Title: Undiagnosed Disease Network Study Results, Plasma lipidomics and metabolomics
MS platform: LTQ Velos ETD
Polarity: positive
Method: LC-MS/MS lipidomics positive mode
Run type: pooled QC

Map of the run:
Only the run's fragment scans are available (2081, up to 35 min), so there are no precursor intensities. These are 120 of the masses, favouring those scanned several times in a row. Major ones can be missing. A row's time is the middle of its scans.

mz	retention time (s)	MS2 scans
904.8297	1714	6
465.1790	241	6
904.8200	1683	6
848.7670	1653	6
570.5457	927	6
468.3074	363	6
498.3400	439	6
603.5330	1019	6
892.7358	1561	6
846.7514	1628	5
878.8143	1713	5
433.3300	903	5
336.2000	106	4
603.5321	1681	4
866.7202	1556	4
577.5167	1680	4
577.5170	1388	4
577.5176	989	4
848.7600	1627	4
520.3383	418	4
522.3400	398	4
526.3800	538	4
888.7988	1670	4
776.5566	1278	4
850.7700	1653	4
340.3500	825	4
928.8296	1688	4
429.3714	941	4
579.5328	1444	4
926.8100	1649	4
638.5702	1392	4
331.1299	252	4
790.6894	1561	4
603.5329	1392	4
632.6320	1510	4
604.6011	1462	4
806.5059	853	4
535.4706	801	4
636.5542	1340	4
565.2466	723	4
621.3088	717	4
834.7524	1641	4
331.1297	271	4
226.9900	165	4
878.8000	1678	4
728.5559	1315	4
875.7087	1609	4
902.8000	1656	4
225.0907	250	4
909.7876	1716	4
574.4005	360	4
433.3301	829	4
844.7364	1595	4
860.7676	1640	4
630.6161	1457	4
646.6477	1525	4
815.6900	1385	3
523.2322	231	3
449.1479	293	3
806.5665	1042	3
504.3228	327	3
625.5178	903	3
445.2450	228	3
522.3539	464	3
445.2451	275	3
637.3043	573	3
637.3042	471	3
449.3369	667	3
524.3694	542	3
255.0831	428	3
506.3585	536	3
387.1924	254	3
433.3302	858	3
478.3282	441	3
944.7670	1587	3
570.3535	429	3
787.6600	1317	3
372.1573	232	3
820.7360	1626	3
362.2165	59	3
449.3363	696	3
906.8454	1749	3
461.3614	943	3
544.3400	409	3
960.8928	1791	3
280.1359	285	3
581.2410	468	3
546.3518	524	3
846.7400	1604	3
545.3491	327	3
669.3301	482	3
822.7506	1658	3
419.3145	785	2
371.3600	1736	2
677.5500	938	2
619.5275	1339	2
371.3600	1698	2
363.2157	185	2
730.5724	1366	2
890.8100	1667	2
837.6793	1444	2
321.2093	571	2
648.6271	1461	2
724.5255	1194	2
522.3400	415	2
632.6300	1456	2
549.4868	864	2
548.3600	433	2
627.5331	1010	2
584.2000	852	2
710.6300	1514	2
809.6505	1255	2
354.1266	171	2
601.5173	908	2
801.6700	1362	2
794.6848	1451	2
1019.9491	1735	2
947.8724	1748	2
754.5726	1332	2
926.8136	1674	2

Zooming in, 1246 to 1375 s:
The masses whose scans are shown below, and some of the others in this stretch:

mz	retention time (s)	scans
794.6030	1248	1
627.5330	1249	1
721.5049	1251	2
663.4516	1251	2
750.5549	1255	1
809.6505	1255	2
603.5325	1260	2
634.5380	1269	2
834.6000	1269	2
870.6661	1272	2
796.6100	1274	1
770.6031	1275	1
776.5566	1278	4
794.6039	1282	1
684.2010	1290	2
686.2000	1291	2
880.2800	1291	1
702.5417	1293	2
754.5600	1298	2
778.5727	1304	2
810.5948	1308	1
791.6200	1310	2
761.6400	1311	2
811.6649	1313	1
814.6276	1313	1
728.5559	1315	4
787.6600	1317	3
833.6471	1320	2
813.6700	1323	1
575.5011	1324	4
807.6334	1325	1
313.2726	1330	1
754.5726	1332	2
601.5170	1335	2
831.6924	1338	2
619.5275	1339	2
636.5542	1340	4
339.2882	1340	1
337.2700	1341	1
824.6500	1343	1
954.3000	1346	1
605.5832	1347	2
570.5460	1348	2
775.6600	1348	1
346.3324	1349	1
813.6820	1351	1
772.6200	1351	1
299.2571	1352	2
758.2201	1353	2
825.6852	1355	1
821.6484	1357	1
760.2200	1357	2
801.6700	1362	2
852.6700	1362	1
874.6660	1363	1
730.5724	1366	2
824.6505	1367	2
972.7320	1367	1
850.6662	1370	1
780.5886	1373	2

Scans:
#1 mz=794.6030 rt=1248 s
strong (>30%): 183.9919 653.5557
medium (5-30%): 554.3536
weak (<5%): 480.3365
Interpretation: Likely the lipid PC 38:3 (C46H86NO8P, [M+H-H2O]+). Estimated probability 0.78.
Annotated peaks: 183.9919 C7H5O4P+•

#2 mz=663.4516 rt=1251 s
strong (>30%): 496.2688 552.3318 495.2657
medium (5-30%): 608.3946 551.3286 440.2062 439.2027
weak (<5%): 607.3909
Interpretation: Likely Tris(2,4-di-tert-butylphenyl)phosphate, CC(C)(C)c1ccc(OP(=O)(Oc2ccc(C(C)(C)C)cc2C(C)(C)C)Oc2ccc(C(C)(C)C)cc2C(C)(C)C)c(C(C)(C)C)c1 (C42H63O4P, [M+H]+).

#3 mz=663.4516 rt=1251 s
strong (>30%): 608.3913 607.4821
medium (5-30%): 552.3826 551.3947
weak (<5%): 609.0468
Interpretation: Ion formula C42H64O4P+; adduct and structure open. A better scan would help confirm this. Much of the strong signal is not assigned to this ion.

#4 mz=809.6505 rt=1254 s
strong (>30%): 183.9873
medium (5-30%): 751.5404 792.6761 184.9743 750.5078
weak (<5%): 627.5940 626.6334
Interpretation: Tentative composition C47H90N2O6P+. A better scan would help confirm this.

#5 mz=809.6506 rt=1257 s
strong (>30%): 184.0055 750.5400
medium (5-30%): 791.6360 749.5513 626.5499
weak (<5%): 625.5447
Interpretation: Tentative composition C47H90N2O6P+. A better scan would help confirm this.

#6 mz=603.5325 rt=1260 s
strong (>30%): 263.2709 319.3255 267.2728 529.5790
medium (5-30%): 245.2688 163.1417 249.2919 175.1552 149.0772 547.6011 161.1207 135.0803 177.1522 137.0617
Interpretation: Tentative composition C39H71O4+. A better scan would help confirm this. Much of the strong signal is not assigned to this ion.

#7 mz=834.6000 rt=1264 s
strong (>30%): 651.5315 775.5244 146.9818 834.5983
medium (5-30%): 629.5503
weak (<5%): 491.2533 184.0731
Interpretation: Tentative composition C46H86NNaO8P+. Estimated probability 0.59. Likely class: Glycerophospholipids.
Annotated peaks: 146.9818 C2H5NaO4P+; 629.5503 C41H73O4+; 775.5244 C43H77NaO8P+; 834.5983 C46H86NNaO8P+ precursor

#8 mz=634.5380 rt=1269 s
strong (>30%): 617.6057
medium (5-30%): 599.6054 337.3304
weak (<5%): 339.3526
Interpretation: Likely inorganic or metal-containing ion. Estimated probability 0.80.

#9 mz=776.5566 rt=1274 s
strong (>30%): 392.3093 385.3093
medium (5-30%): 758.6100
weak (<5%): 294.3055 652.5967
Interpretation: Tentative composition C45H79NO7P+. A better scan would help confirm this.

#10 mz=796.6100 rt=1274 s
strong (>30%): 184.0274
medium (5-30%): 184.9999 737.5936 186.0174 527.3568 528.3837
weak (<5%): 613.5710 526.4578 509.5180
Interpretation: Tentative composition C46H85NO7P+. The selected precursor is its M+2 isotope peak. Estimated probability 0.65.

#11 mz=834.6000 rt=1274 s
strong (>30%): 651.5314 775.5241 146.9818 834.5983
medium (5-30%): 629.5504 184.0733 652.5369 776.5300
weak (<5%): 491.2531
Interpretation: Tentative composition C46H86NNaO8P+. Estimated probability 0.59. Likely class: Glycerophospholipids.
Annotated peaks: 146.9818 C2H5NaO4P+; 629.5504 C41H73O4+; 775.5241 C43H77NaO8P+; 834.5983 C46H86NNaO8P+ precursor

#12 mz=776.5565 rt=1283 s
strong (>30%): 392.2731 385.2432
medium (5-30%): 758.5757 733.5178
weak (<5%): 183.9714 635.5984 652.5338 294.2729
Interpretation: Tentative composition C45H79NO7P+. A better scan would help confirm this.

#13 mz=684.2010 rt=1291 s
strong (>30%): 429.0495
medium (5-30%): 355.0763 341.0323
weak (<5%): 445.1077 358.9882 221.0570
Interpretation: Likely siloxane background ion. A better scan would help confirm this. Estimated probability 0.93.

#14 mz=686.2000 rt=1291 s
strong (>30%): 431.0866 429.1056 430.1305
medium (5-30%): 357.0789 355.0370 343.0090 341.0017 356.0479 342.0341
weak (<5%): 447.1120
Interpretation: Likely siloxane background ion. A better scan would help confirm this. Estimated probability 0.93.

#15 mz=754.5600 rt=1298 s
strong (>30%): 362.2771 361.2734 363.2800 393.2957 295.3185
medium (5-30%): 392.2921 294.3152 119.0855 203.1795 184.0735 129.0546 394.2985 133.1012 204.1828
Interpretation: By mass alone: 133.1012 C10H13+, 129.0546 C6H9O3+, 119.0855 C9H11+.

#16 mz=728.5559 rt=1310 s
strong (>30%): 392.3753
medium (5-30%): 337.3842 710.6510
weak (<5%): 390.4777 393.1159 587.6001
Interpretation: Tentative composition C41H79NO7P+. A better scan would help confirm this. Much of the strong signal is not assigned to this ion.

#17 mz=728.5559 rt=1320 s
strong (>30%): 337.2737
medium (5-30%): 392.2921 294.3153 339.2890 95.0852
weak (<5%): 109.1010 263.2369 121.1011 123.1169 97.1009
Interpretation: Ion formula C41H79NO7P+; adduct and structure open. Estimated probability 1.00. Likely class: Glycerophospholipids.
Annotated peaks: 95.0852 C7H11+; 294.3153 C20H40N+; 337.2737 C21H37O3+; 339.2890 C21H39O3+; 392.2921 C20H43NO4P+

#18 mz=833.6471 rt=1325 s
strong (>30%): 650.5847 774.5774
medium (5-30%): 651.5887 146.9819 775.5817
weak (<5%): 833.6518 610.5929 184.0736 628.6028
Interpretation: C47H91N2NaO6P+; most likely C47H91N2O6P as [M+Na]+. No structure assigned. Estimated probability 1.00. Likely class: Sphingolipids.
Annotated peaks: 146.9819 C2H5NaO4P+; 774.5774 C44H82NNaO6P+; 833.6518 C47H91N2NaO6P+ precursor

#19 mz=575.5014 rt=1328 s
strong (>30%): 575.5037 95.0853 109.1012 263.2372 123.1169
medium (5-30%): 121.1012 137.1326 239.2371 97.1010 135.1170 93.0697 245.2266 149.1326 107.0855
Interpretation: Ion formula C37H67O4+; adduct and structure open. Estimated probability 0.99. Likely class: Glycerolipids.
Annotated peaks: 93.0697 C7H9+; 95.0853 C7H11+; 97.1010 C7H13+; 107.0855 C8H11+; 109.1012 C8H13+; 121.1012 C9H13+; 123.1169 C9H15+; 135.1170 C10H15+; 137.1326 C10H17+; 149.1326 C11H17+; 239.2371 C16H31O+; 245.2266 C18H29+; 263.2372 C18H31O+; 575.5037 C37H67O4+ precursor

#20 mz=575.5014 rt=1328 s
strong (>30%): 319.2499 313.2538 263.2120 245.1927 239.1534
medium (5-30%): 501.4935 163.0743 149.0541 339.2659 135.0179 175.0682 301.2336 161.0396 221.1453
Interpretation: Tentative composition C37H67O4+. A better scan would help confirm this. Much of the strong signal is not assigned to this ion.

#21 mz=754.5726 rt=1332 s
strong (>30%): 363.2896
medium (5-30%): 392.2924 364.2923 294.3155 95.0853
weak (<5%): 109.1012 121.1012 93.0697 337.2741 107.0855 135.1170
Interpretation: Ion formula C43H81NO7P+; adduct and structure open. Estimated probability 1.00. Likely class: Glycerophospholipids.
Annotated peaks: 95.0853 C7H11+; 294.3155 C20H40N+; 363.2896 C23H39O3+; 392.2924 C20H43NO4P+

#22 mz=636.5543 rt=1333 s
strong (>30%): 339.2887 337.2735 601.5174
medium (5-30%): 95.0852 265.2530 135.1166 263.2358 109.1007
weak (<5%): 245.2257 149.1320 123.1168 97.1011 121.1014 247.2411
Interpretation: The fragments point to diacylglycerol: DG 18:1_18:2, C39H70O5, [M+NH4]+. Double-bond positions are not determined.
Annotated peaks: 95.0852 C7H11+; 97.1011 C7H13+; 109.1007 C8H13+; 121.1014 C9H13+; 123.1168 C9H15+; 135.1166 C10H15+; 149.1320 C11H17+; 245.2257 C18H29+; 263.2358 C18H31O+; 265.2530 C18H33O+; 337.2735 C21H37O3+; 339.2887 C21H39O3+; 601.5174 C39H69O4+

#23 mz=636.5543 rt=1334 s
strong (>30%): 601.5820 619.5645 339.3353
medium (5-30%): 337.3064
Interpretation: Tentative composition C39H74NO5+. A better scan would help confirm this. Much of the strong signal is not assigned to this ion.

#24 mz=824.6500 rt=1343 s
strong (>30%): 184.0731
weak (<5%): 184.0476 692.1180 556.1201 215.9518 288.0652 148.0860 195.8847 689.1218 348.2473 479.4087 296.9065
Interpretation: ether phosphatidylcholine; PC O-40:4; C48H90NO7P; [M+H]+. Sum composition; the individual chains are not resolved.
Annotated peaks: 184.0731 C5H15NO4P+

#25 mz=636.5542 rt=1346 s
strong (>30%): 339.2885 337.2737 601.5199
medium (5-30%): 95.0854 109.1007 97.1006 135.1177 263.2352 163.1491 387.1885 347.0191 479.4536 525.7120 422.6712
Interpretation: diacylglycerol; DG 18:1_18:2; C39H70O5; [M+NH4]+. Double-bond positions are not determined.
Annotated peaks: 95.0854 C7H11+; 97.1006 C7H13+; 109.1007 C8H13+; 135.1177 C10H15+; 337.2737 C21H37O3+; 339.2885 C21H39O3+; 601.5199 C39H69O4+

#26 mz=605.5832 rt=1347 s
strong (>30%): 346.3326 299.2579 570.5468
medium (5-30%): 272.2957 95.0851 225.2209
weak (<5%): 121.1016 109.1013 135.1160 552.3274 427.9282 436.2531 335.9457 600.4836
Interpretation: Mass differences fit H2O + NH3 to 570.5468. By mass alone: 95.0851 C7H11+.

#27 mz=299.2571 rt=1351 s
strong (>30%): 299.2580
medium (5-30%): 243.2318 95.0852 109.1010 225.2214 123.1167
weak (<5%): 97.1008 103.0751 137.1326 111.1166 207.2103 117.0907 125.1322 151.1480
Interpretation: Ion formula C18H35O3+; adduct and structure open. Estimated probability 0.99. Likely class: Glycerolipids.
Annotated peaks: 95.0852 C7H11+; 97.1008 C7H13+; 103.0751 C5H11O2+; 109.1010 C8H13+; 111.1166 C8H15+; 117.0907 C6H13O2+; 123.1167 C9H15+; 125.1322 C9H17+; 137.1326 C10H17+; 151.1480 C11H19+; 207.2103 C15H27+; 225.2214 C15H29O+; 243.2318 C15H31O2+; 299.2580 C18H35O3+ precursor

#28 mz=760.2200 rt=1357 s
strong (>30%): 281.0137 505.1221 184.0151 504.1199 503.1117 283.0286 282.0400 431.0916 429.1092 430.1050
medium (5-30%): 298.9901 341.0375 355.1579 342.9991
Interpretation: Likely siloxane background ion. A better scan would help confirm this. Estimated probability 0.93.

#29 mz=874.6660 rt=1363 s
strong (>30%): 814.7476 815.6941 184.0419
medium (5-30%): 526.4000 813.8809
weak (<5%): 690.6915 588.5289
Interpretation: Tentative composition C52H93NO7P+. A better scan would help confirm this. Much of the strong signal is not assigned to this ion.

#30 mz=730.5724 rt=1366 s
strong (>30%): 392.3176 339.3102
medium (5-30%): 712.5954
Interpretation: Tentative composition C41H81NO7P+. A better scan would help confirm this.

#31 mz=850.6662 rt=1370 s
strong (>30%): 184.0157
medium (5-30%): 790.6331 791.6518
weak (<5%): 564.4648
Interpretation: Tentative composition C50H93NO7P+. A better scan would help confirm this. Estimated probability 0.70.
Annotated peaks: 184.0157 C7H7NO3P+

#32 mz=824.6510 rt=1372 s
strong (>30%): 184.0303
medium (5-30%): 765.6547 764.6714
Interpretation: C48H91NO7P+; most likely C48H90NO7P as [M+H]+. No structure assigned. A better scan would help confirm this. Estimated probability 0.76.

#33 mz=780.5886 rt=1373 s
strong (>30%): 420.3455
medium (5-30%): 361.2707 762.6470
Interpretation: Tentative composition C45H83NO7P+. A better scan would help confirm this. Estimated probability 0.75.
Annotated peaks: 420.3455 C26H46NO3+

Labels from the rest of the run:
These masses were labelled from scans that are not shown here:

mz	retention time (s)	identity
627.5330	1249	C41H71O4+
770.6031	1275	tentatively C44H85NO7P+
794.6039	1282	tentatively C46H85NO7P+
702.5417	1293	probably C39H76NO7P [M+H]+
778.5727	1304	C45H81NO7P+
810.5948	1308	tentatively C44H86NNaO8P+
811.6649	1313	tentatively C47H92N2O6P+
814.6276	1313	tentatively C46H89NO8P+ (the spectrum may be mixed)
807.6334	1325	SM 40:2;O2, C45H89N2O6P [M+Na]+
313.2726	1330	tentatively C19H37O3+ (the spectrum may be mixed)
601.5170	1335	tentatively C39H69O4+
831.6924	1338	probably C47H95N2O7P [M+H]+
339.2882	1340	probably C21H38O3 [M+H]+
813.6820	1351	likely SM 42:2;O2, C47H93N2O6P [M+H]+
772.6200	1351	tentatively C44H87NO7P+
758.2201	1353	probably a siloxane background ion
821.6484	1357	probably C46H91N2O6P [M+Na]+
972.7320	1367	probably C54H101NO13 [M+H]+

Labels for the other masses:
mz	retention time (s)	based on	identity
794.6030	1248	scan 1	likely PC 38:3, C46H86NO8P [M+H-H2O]+
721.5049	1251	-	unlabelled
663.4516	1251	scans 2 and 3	likely Tris(2,4-di-tert-butylphenyl)phosphate, C42H63O4P [M+H]+, usually a lab contaminant
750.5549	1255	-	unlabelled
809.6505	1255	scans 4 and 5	tentatively C47H90N2O6P+
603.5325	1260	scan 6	tentatively C39H71O4+ (the spectrum may be mixed)
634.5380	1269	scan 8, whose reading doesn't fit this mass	unlabelled
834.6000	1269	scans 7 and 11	tentatively C46H86NNaO8P+
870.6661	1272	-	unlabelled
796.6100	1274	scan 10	perhaps an isotope peak of C46H85NO7P+
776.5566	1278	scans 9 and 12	tentatively C45H79NO7P+
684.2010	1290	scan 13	probably a siloxane background ion
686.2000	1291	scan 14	probably a siloxane background ion
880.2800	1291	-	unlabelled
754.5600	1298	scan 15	unlabelled
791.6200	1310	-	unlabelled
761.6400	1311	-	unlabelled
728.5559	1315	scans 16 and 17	tentatively C41H79NO7P+ (the spectrum may be mixed)
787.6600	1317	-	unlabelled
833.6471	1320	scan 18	probably C47H91N2O6P [M+Na]+
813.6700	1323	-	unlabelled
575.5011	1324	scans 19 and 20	C37H67O4+
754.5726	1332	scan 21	C43H81NO7P+
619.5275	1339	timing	probably [M+H]+ of the molecule that gives 636.5542 (DG 18:1_18:2)
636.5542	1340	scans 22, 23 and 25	DG 18:1_18:2, C39H70O5 [M+NH4]+
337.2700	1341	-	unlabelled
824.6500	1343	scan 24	PC O-40:4, C48H90NO7P [M+H]+
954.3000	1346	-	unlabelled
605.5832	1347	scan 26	unlabelled
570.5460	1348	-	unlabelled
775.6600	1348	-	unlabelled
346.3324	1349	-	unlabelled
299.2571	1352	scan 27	C18H35O3+
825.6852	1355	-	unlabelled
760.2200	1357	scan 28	probably a siloxane background ion
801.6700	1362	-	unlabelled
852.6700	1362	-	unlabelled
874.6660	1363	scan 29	tentatively C52H93NO7P+ (the spectrum may be mixed)
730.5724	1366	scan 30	tentatively C41H81NO7P+
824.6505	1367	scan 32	probably C48H90NO7P [M+H]+
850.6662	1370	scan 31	tentatively C50H93NO7P+
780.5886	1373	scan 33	tentatively C45H83NO7P+

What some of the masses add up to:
- At 1340 s, 2 masses probably come from one molecule, DG 18:1_18:2 (C39H70O5): 636.5542 [M+NH4]+ and 619.5275 [M+H]+.